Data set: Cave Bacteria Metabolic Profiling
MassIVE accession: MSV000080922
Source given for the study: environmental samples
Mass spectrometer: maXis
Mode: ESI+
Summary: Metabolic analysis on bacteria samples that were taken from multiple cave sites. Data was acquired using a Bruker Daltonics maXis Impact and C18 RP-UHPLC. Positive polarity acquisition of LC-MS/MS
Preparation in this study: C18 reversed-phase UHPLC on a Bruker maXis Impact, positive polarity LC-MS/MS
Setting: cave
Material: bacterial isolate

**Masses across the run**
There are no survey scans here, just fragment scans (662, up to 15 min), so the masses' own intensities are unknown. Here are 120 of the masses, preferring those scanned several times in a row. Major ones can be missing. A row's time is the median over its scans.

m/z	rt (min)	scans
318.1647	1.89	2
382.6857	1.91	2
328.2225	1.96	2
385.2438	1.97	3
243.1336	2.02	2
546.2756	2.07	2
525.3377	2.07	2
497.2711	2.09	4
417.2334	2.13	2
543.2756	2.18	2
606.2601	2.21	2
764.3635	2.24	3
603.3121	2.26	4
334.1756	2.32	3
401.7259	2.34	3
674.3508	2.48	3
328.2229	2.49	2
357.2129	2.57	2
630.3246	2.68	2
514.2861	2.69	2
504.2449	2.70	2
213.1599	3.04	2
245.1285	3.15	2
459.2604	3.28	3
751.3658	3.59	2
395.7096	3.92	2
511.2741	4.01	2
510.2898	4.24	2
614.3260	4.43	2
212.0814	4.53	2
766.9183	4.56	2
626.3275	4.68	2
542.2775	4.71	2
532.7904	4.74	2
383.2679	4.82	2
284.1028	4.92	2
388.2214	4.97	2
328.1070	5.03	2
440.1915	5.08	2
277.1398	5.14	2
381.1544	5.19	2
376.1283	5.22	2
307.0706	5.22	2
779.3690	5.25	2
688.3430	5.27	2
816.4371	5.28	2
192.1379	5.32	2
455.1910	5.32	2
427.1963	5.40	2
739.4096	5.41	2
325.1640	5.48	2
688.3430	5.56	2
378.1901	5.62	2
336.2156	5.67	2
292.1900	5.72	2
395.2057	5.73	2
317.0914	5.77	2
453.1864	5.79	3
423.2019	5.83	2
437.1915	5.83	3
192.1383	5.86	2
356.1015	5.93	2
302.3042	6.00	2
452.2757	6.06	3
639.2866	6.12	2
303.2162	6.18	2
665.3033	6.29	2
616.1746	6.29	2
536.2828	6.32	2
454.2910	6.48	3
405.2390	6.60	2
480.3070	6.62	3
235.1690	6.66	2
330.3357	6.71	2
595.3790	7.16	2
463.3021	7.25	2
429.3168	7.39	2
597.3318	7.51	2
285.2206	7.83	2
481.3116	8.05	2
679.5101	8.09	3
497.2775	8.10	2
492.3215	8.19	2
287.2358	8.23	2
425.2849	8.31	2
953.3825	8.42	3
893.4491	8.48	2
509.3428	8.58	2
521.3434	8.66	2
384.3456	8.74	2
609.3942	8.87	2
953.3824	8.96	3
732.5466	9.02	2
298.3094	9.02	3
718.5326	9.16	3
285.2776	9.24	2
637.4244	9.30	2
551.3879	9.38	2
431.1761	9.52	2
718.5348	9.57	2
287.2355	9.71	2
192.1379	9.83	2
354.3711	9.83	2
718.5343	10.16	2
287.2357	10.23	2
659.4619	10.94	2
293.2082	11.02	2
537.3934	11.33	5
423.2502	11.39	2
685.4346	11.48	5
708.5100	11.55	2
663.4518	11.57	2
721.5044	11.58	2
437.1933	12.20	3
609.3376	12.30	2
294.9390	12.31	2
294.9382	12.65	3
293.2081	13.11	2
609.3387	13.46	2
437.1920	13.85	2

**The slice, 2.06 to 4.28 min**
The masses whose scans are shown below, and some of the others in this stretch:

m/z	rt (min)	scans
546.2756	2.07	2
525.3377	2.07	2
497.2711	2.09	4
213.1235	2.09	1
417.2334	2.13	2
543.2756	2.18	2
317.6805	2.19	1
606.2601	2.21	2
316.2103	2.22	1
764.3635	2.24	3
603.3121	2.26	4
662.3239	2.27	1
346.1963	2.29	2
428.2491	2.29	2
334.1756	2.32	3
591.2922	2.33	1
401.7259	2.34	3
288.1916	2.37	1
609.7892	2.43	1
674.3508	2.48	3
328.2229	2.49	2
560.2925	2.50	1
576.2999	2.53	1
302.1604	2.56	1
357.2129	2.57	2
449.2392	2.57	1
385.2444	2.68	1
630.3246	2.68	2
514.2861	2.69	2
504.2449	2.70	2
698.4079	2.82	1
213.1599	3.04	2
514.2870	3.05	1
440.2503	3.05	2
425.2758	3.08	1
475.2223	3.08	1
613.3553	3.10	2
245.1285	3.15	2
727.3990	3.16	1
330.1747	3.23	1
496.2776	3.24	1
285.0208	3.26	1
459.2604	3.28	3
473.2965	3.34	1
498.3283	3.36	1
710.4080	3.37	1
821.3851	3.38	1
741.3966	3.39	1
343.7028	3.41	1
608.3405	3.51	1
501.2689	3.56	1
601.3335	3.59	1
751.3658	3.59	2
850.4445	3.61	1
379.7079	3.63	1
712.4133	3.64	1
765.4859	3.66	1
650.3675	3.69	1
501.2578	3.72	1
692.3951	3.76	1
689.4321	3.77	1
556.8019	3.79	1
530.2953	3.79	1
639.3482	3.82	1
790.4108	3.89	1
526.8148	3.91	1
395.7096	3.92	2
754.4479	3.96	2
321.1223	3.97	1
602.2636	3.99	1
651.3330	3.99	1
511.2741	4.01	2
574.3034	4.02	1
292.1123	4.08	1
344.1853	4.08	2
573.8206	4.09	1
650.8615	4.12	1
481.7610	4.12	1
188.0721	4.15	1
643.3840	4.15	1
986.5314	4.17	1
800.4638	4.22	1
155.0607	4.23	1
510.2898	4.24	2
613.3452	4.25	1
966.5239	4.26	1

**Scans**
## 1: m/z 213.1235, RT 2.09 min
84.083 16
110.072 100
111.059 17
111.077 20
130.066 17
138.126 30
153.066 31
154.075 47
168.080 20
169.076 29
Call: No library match. Tentative formulas, best first: C10H17N2O3+ 0.33. Neutral losses: C5H7NO3 to 84.083. Low-mass fragments fit 84.083 C5H10N+. Often a marker: 84.083 (lysine or pipecolate immonium); isomers are possible.

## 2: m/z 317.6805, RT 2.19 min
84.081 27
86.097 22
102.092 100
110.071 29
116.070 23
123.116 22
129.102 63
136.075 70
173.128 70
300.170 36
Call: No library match. No formula scored well. Low-mass fragments fit 116.070 C5H10NO2+, 86.097 C5H12N+, 84.081 C5H10N+. Often a marker: 86.097 (leucine or isoleucine immonium), 84.081 (lysine or pipecolate immonium); isomers are possible.

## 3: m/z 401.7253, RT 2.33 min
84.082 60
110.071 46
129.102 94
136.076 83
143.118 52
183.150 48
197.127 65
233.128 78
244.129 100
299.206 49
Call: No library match. No formula scored well. Low-mass fragments fit 84.082 C5H10N+. Often a marker: 84.082 (lysine or pipecolate immonium); isomers are possible.

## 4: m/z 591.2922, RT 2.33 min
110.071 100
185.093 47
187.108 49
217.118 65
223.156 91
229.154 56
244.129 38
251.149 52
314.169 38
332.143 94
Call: Tentative composition C24H43N6O11+. Another ion of the same compound would help confirm this. Estimated probability 0.56.
Peaks: 110.071 C5H8N3+; 185.093 C8H13N2O3+; 187.108 C8H15N2O3+; 229.154 C11H21N2O3+; 244.129 C10H18N3O4+

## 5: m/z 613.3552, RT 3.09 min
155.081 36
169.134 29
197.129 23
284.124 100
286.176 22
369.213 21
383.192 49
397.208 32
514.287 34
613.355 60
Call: C28H49N6O9+; most likely C28H48N6O9 as [M+H]+. No structure assigned. A better scan would help confirm this. Estimated probability 0.87.
Peaks: 155.081 C7H11N2O2+; 169.134 C9H17N2O+; 197.129 C10H17N2O2+; 284.124 C12H18N3O5+; 286.176 C13H24N3O4+; 514.287 C23H40N5O8+ (loss of C5H9NO); 613.355 C28H49N6O9+ (precursor)

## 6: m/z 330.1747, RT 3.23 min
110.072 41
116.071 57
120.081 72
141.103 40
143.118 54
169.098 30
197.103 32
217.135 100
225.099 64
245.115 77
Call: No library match. No formula scored well. Low-mass fragments fit 116.071 C5H10NO2+.

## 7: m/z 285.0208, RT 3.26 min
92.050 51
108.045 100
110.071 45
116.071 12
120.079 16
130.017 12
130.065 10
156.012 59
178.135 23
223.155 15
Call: [M+H]+ of C10H9ClN4O2S; best candidate, uncertain: Sulfachloropyridazine, Nc1ccc(S(=O)(=O)Nc2ccc(Cl)nn2)cc1. Estimated probability 0.56.
Peaks: 92.050 C6H6N+; 108.045 C6H6NO+; 110.071 C5H8N3+; 120.079 C8H10N+; 130.017 C4H5ClN3+; 130.065 C9H8N+; 156.012 C6H6NO2S+
Structure candidates for C10H9ClN4O2S [M+H]+, most likely first: Sulfachloropyridazine, Nc1ccc(S(=O)(=O)Nc2ccc(Cl)nn2)cc1 56%; Sulfaclozine, Nc1ccc(S(=O)(=O)Nc2cncc(Cl)n2)cc1 13%; something else 31%

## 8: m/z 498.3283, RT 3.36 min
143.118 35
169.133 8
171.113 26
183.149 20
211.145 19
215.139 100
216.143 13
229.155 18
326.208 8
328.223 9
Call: C24H44N5O6+; most likely C24H43N5O6 as [M+H]+. No structure assigned. Estimated probability 0.81.
Peaks: 143.118 C7H15N2O+; 169.133 C9H17N2O+; 171.113 C8H15N2O2+; 183.149 C10H19N2O+; 211.145 C11H19N2O2+; 215.139 C10H19N2O3+; 229.155 C11H21N2O3+

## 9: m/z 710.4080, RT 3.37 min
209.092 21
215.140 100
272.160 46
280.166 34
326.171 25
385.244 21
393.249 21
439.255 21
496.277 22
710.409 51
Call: Tentatively CC(C)CC(NC(=O)C(NC(=O)C1CCCN1C(=O)C(N)CCC(=O)O)C(C)C)C(=O)NCC(=O)N1CCCC1C(=O)NC(C(=O)O)C(C)C or a related isomer (C33H55N7O10, [M+H]+). Estimated probability 0.66. Likely class: Polypeptides.
Peaks: 209.092 C10H13N2O3+; 215.140 C10H19N2O3+; 280.166 C14H22N3O3+; 710.409 C33H56N7O10+ (precursor)

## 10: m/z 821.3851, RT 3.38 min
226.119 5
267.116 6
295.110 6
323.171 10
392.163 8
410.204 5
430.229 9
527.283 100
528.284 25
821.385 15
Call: C37H57N8O11S+; most likely C37H56N8O11S as [M+H]+. No structure assigned. Estimated probability 0.77.
Peaks: 226.119 C10H16N3O3+; 821.385 C37H57N8O11S+ (precursor)
Structure candidates for C37H56N8O11S [M+H]+, most likely first: CC(C)C(NC(=O)C(CO)NC(=O)C(CCC(N)=O)NC(=O)C1CCCN1C(=O)C1CCCN1C(=O)C(Cc1ccccc1)NC(=O)C(N)CCS(C)=O)C(=O)O (in silico) 14%; something else 86%

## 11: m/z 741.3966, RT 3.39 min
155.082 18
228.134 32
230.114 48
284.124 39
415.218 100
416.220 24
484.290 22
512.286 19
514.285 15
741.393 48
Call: C36H53N8O9+; most likely C36H52N8O9 as [M+H]+. No structure assigned. A better scan would help confirm this. Estimated probability 0.75.
Peaks: 155.082 C7H11N2O2+; 228.134 C10H18N3O3+; 741.393 C36H53N8O9+ (precursor)
Structure candidates for C36H52N8O9 [M+H]+, most likely first: CCC(C)C(NC(=O)C1CCCN1C(=O)CNC(=O)C1CCCN1C(=O)C(N)Cc1ccccc1)C(=O)N1CCCC1C(=O)NC(CC(N)=O)C(=O)O 45%; something else 55%

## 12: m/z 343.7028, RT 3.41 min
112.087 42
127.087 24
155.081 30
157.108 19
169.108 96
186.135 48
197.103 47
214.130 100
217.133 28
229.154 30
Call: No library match. No formula scored well.

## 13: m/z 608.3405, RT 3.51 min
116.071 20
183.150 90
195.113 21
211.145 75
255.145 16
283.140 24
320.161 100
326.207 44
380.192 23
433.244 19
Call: C28H46N7O8+; most likely C28H45N7O8 as [M+H]+. No structure assigned. Estimated probability 0.86.
Peaks: 116.071 C5H10NO2+; 183.150 C10H19N2O+; 195.113 C10H15N2O2+; 211.145 C11H19N2O2+

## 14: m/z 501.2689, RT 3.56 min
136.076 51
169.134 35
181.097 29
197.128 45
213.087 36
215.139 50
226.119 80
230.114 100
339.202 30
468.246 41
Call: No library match. No formula scored well.

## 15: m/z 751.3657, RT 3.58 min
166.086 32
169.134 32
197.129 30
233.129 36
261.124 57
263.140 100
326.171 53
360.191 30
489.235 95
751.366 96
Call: [M+H]+ of C38H50N6O10; probably CC(C)C(NC(=O)C1CCCN1C(=O)C(N)Cc1ccc(O)cc1)C(=O)NC(CCC(=O)O)C(=O)N1CCCC1C(=O)NC(Cc1ccccc1)C(=O)O or a near isomer. Estimated probability 0.78.
Peaks: 166.086 C9H12NO2+; 169.134 C9H17N2O+; 197.129 C10H17N2O2+; 233.129 C13H17N2O2+; 261.124 C14H17N2O3+; 263.140 C14H19N2O3+; 751.366 C38H51N6O10+ (precursor)

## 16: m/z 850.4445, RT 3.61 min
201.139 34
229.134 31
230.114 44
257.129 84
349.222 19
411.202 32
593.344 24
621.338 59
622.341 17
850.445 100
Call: Tentative composition C42H60N9O10+. Estimated probability 0.59.
Peaks: 201.139 C13H17N2+; 229.134 C14H17N2O+; 850.445 C42H60N9O10+ (precursor)

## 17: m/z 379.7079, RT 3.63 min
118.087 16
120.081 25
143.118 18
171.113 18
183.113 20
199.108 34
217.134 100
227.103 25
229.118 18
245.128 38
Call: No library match. No formula scored well. Low-mass fragments fit 118.087 C5H12NO2+.

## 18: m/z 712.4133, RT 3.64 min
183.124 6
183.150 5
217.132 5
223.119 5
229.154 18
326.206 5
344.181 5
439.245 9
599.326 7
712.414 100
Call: Tentative composition C35H54N9O7+. Estimated probability 0.64.
Peaks: 183.124 C8H15N4O+; 183.150 C10H19N2O+; 712.414 C35H54N9O7+ (precursor)

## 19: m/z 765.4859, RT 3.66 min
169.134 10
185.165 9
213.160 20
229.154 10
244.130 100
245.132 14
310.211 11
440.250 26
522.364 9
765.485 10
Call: C37H65N8O9+; most likely C37H64N8O9 as [M+H]+. No structure assigned. Estimated probability 0.76.
Peaks: 169.134 C9H17N2O+; 185.165 C10H21N2O+; 765.485 C37H65N8O9+ (precursor)

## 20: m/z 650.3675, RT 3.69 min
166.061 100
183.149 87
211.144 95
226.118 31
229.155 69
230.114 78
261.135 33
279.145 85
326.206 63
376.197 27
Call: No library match. No formula scored well.

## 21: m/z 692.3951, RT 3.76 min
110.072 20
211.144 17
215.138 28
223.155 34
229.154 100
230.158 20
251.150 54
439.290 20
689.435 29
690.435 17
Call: C33H54N7O9+; most likely C33H53N7O9 as [M+H]+. No structure assigned. A better scan would help confirm this. Estimated probability 0.70.
Peaks: 110.072 C5H8N3+; 211.144 C11H19N2O2+; 215.138 C10H19N2O3+; 229.154 C11H21N2O3+

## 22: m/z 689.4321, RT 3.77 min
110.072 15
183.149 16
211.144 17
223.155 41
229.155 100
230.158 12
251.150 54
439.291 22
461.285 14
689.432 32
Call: Tentatively CC(C)CC(NC(=O)C1CCCN1C(=O)C(CC(C)C)NC(=O)C1CCCN1C(=O)C(CC(C)C)NC(=O)C(N)Cc1cnc[nH]1)C(=O)O or a related isomer (C34H56N8O7, [M+H]+). Estimated probability 0.51.
Peaks: 110.072 C5H8N3+; 183.149 C10H19N2O+; 229.155 C11H21N2O3+; 689.432 C34H57N8O7+ (precursor)
Structure candidates for C34H56N8O7 [M+H]+, most likely first: CC(C)CC(NC(=O)C1CCCN1C(=O)C(CC(C)C)NC(=O)C1CCCN1C(=O)C(CC(C)C)NC(=O)C(N)Cc1cnc[nH]1)C(=O)O 31%; CC(C)CC(N)C(=O)NC(Cc1cnc[nH]1)C(=O)NC(CC(C)C)C(=O)N1CCCC1C(=O)NC(CC(C)C)C(=O)N1CCCC1C(=O)O 4%; something else 65%

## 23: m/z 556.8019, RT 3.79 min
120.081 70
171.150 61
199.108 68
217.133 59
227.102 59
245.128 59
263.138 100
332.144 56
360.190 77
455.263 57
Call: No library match. No formula scored well.

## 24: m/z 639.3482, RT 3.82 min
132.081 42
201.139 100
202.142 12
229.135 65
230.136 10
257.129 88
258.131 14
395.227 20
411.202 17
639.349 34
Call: C33H47N6O7+; most likely C33H46N6O7 as [M+H]+. No structure assigned. Estimated probability 0.80.
Peaks: 132.081 C9H10N+; 201.139 C13H17N2+; 229.135 C14H17N2O+; 257.129 C15H17N2O2+; 639.349 C33H47N6O7+ (precursor)

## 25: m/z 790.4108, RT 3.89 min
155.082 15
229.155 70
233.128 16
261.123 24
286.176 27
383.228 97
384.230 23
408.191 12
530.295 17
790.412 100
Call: [M+H]+ of C41H55N7O9; probably CCC(C)C(NC(=O)C1CCCN1C(=O)CNC(=O)C1CCCN1C(=O)C(Cc1ccccc1)NC(=O)C1CCCN1C(=O)C(N)Cc1ccc(O)cc1)C(=O)O or a near isomer. Estimated probability 0.72.
Peaks: 155.082 C7H11N2O2+; 229.155 C11H21N2O3+; 233.128 C13H17N2O2+; 261.123 C14H17N2O3+; 790.412 C41H56N7O9+ (precursor)

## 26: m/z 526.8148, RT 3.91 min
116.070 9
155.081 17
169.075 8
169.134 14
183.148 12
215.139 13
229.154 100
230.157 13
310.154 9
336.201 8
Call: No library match. No formula scored well. Low-mass fragments fit 116.070 C5H10NO2+.

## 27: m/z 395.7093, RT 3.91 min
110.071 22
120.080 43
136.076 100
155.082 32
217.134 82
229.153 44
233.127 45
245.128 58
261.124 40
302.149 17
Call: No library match. No formula scored well.

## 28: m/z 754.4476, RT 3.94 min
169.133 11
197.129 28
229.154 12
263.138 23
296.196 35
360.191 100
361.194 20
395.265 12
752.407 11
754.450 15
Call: C39H60N7O8+; most likely C39H59N7O8 as [M+H]+. No structure assigned. Estimated probability 0.87.
Peaks: 169.133 C9H17N2O+; 197.129 C10H17N2O2+; 229.154 C11H21N2O3+; 263.138 C14H19N2O3+; 754.450 C39H60N7O8+ (precursor)
Structure candidates for C39H59N7O8 [M+H]+, most likely first: CC(C)C(N)C(=O)N1CCCC1C(=O)NC(C(=O)NC(C(=O)N1CCCC1C(=O)N1CCCC1C(=O)NC(Cc1ccccc1)C(=O)O)C(C)C)C(C)C (in silico) 12%; something else 88%

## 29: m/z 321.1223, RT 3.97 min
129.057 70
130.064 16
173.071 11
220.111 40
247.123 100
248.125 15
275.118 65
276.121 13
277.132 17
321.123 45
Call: C19H17N2O3+; most likely C19H16N2O3 as [M+H]+. No structure assigned. Estimated probability 0.87.
Peaks: 130.064 C9H8N+; 173.071 C10H9N2O+; 220.111 C16H14N+; 247.123 C17H15N2+ (loss of C2H2O3); 275.118 C18H15N2O+ (loss of CH2O2); 277.132 C18H17N2O+ (loss of CO2); 321.123 C19H17N2O3+ (precursor)
Structure candidates for C19H16N2O3 [M+H]+, most likely first: 3-phenyl-2-(quinoline-6-carbonylamino)propanoic acid, O=C(NC(Cc1ccccc1)C(=O)O)c1ccc2ncccc2c1 13%; 3-phenyl-2-(quinoline-4-carbonylamino)propanoic acid, O=C(NC(Cc1ccccc1)C(=O)O)c1ccnc2ccccc12 9%; something else 78%

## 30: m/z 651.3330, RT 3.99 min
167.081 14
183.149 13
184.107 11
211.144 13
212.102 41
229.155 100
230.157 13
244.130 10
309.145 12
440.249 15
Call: C30H47N6O10+; most likely C30H46N6O10 as [M+H]+. No structure assigned. A better scan would help confirm this. Estimated probability 0.87.
Peaks: 167.081 C8H11N2O2+; 183.149 C10H19N2O+; 184.107 C8H14N3O2+; 211.144 C11H19N2O2+; 212.102 C9H14N3O3+; 229.155 C11H21N2O3+; 244.130 C10H18N3O4+

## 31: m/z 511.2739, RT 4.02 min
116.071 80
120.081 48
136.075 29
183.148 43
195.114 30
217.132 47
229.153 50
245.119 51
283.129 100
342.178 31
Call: C24H39N4O8+; most likely C24H38N4O8 as [M+H]+. No structure assigned. A better scan would help confirm this. Estimated probability 0.72.
Peaks: 116.071 C5H10NO2+; 120.081 C8H10N+; 136.075 C8H10NO+; 183.148 C10H19N2O+; 195.114 C10H15N2O2+; 217.132 C13H17N2O+; 229.153 C11H21N2O3+; 245.119 C15H17O3+; 283.129 C13H19N2O5+

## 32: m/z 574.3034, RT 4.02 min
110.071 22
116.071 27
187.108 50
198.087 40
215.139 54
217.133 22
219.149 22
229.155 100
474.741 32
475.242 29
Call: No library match. No formula scored well. Low-mass fragments fit 116.071 C5H10NO2+.

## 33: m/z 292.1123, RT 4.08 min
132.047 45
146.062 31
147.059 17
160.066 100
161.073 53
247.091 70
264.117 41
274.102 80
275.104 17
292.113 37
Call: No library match. Tentative formulas, best first: C14H18N3O2S+ 0.71. If right, neutral C14H17N3O2S, [M+H]+. Under C14H18N3O2S+: fragment formulas: 274.102 C14H16N3OS+, 264.117 C13H18N3OS+, 247.091 C13H15N2OS+, 147.059 C5H11N2OS+, 146.062 C6H12NOS+, 132.047 C5H10NOS+. Neutral losses: H2O to 274.102, CO to 264.117, CH3NO to 247.091.

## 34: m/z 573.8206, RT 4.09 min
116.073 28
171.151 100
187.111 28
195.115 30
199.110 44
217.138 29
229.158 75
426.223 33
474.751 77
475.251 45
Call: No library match. No formula scored well. Low-mass fragments fit 171.151 C9H19N2O+.

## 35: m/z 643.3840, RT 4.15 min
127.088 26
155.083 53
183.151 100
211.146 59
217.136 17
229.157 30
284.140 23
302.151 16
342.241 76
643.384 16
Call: C33H51N6O7+; most likely C33H50N6O7 as [M+H]+. No structure assigned. Estimated probability 0.83.
Peaks: 127.088 C6H11N2O+; 155.083 C7H11N2O2+; 183.151 C10H19N2O+; 211.146 C11H19N2O2+; 217.136 C13H17N2O+; 284.140 C16H18N3O2+; 643.384 C33H51N6O7+ (precursor)
Structure candidates for C33H50N6O7 [M+H]+, most likely first: CCC(C)C(NC(=O)C(NC(=O)C1CCCN1C(=O)C(Cc1ccccc1)NC(=O)C1CCCN1C(=O)CN)C(C)CC)C(=O)O 9%; CCC(C)C(NC(=O)C1CCCN1C(=O)C(Cc1ccccc1)NC(=O)C1CCCN1C(=O)CN)C(=O)NC(CC(C)C)C(=O)O 3%; something else 88%

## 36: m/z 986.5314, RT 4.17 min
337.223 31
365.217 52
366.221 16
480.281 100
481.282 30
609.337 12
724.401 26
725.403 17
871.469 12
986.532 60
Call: Tentatively CCC(C)C(NC(=O)C1CCCN1C(=O)CNC(=O)C1CCCN1C(=O)C(Cc1ccccc1)NC(=O)C1CCCN1C(=O)C(Cc1ccc(O)cc1)NC(=O)C(N)C(C)C)C(=O)N1CCCC1C(=O)O or a related isomer (C51H71N9O11, [M+H]+). Estimated probability 0.53.

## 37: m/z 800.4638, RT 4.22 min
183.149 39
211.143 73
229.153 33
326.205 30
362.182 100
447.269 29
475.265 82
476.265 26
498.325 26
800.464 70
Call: C40H62N7O10+; most likely C40H61N7O10 as [M+H]+. No structure assigned. A better scan would help confirm this. Estimated probability 0.71.
Peaks: 183.149 C10H19N2O+; 211.143 C11H19N2O2+; 229.153 C11H21N2O3+; 800.464 C40H62N7O10+ (precursor)

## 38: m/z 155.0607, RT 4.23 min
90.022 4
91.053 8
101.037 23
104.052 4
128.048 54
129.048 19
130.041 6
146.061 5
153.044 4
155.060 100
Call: C10H7N2+; most likely C10H6N2 as [M+H]+. No structure assigned. A better scan would help confirm this. Estimated probability 0.77.
Peaks: 101.037 C8H5+ (loss of C2H2N2); 128.048 C9H6N+ (loss of HCN); 155.060 C10H7N2+ (precursor)
Structure candidates for C10H6N2 [M+H]+, most likely first: 3,6-diazatricyclo[6.2.2.02,7]dodeca-1,3,5,7,9,11-hexaene, c1cnc2c3ccc(cc3)c2n1 11%; something else 89%

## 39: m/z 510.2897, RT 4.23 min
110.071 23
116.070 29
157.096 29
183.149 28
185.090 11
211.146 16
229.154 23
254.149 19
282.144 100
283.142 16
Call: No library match. No formula scored well. Low-mass fragments fit 116.070 C5H10NO2+.

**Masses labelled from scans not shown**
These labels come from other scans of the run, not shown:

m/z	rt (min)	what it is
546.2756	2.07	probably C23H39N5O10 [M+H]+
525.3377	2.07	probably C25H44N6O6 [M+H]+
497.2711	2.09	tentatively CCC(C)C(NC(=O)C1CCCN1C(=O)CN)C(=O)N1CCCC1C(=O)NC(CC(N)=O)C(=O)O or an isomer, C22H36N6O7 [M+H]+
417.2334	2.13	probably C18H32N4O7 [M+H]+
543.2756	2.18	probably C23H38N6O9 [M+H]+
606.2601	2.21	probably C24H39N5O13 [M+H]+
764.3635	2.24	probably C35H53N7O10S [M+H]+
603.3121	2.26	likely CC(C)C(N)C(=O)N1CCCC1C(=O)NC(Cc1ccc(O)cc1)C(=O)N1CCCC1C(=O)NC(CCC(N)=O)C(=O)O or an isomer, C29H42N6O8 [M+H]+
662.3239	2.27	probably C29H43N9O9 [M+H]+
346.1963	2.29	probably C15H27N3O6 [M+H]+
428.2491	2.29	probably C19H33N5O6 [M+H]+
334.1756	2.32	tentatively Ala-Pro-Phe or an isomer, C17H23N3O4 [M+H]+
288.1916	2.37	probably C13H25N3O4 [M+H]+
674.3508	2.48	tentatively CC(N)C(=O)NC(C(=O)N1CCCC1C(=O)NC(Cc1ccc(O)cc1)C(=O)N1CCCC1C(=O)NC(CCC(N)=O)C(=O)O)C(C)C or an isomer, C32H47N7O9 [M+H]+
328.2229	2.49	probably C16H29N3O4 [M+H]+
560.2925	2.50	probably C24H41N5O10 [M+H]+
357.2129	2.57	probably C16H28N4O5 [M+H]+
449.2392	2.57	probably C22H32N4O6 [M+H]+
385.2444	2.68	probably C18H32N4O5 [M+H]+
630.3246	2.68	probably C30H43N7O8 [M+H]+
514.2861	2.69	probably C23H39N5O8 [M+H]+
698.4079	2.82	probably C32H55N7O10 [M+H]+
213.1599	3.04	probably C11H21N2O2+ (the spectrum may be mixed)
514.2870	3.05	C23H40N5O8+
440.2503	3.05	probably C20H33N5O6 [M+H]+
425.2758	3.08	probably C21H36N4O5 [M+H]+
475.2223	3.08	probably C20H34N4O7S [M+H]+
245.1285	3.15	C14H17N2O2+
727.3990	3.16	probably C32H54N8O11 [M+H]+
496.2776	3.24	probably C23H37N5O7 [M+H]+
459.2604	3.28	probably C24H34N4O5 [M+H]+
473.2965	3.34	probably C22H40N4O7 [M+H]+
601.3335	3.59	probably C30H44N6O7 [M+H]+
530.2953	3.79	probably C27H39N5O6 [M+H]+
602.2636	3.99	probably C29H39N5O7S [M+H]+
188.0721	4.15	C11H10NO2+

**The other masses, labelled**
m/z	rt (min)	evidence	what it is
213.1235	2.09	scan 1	unknown
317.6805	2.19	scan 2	unknown
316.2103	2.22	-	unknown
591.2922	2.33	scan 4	tentatively C24H43N6O11+
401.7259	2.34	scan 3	unknown
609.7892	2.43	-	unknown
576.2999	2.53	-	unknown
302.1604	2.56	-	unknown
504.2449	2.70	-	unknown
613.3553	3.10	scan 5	probably C28H48N6O9 [M+H]+
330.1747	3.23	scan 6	unknown
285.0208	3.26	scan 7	tentatively Sulfachloropyridazine, C10H9ClN4O2S [M+H]+, often an added standard
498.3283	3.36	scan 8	probably C24H43N5O6 [M+H]+
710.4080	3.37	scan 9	tentatively CC(C)CC(NC(=O)C(NC(=O)C1CCCN1C(=O)C(N)CCC(=O)O)C(C)C)C(=O)NCC(=O)N1CCCC1C(=O)NC(C(=O)O)C(C)C or an isomer, C33H55N7O10 [M+H]+
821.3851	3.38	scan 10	probably C37H56N8O11S [M+H]+
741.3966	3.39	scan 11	probably C36H52N8O9 [M+H]+
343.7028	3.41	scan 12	unknown
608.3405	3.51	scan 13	probably C28H45N7O8 [M+H]+
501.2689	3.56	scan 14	unknown
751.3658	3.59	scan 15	likely CC(C)C(NC(=O)C1CCCN1C(=O)C(N)Cc1ccc(O)cc1)C(=O)NC(CCC(=O)O)C(=O)N1CCCC1C(=O)NC(Cc1ccccc1)C(=O)O or an isomer, C38H50N6O10 [M+H]+
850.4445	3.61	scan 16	tentatively C42H60N9O10+
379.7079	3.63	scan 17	unknown
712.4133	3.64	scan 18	tentatively C35H54N9O7+
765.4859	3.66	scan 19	probably C37H64N8O9 [M+H]+
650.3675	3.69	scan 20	unknown
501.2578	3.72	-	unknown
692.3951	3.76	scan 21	probably C33H53N7O9 [M+H]+
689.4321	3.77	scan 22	tentatively CC(C)CC(NC(=O)C1CCCN1C(=O)C(CC(C)C)NC(=O)C1CCCN1C(=O)C(CC(C)C)NC(=O)C(N)Cc1cnc[nH]1)C(=O)O or an isomer, C34H56N8O7 [M+H]+
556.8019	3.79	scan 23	unknown
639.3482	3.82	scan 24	probably C33H46N6O7 [M+H]+
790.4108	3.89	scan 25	likely CCC(C)C(NC(=O)C1CCCN1C(=O)CNC(=O)C1CCCN1C(=O)C(Cc1ccccc1)NC(=O)C1CCCN1C(=O)C(N)Cc1ccc(O)cc1)C(=O)O or an isomer, C41H55N7O9 [M+H]+
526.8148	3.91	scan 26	unknown
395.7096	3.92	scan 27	unknown
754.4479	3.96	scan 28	probably C39H59N7O8 [M+H]+
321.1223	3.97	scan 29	probably C19H16N2O3 [M+H]+
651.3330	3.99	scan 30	probably C30H46N6O10 [M+H]+
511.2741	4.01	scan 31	probably C24H38N4O8 [M+H]+
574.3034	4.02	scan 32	unknown
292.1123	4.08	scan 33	unknown
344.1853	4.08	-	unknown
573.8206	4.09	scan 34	unknown
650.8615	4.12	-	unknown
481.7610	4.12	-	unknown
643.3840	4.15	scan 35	probably C33H50N6O7 [M+H]+
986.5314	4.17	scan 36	tentatively CCC(C)C(NC(=O)C1CCCN1C(=O)CNC(=O)C1CCCN1C(=O)C(Cc1ccccc1)NC(=O)C1CCCN1C(=O)C(Cc1ccc(O)cc1)NC(=O)C(N)C(C)C)C(=O)N1CCCC1C(=O)O or an isomer, C51H71N9O11 [M+H]+
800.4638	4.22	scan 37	probably C40H61N7O10 [M+H]+
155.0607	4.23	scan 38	probably C10H6N2 [M+H]+
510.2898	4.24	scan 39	unknown
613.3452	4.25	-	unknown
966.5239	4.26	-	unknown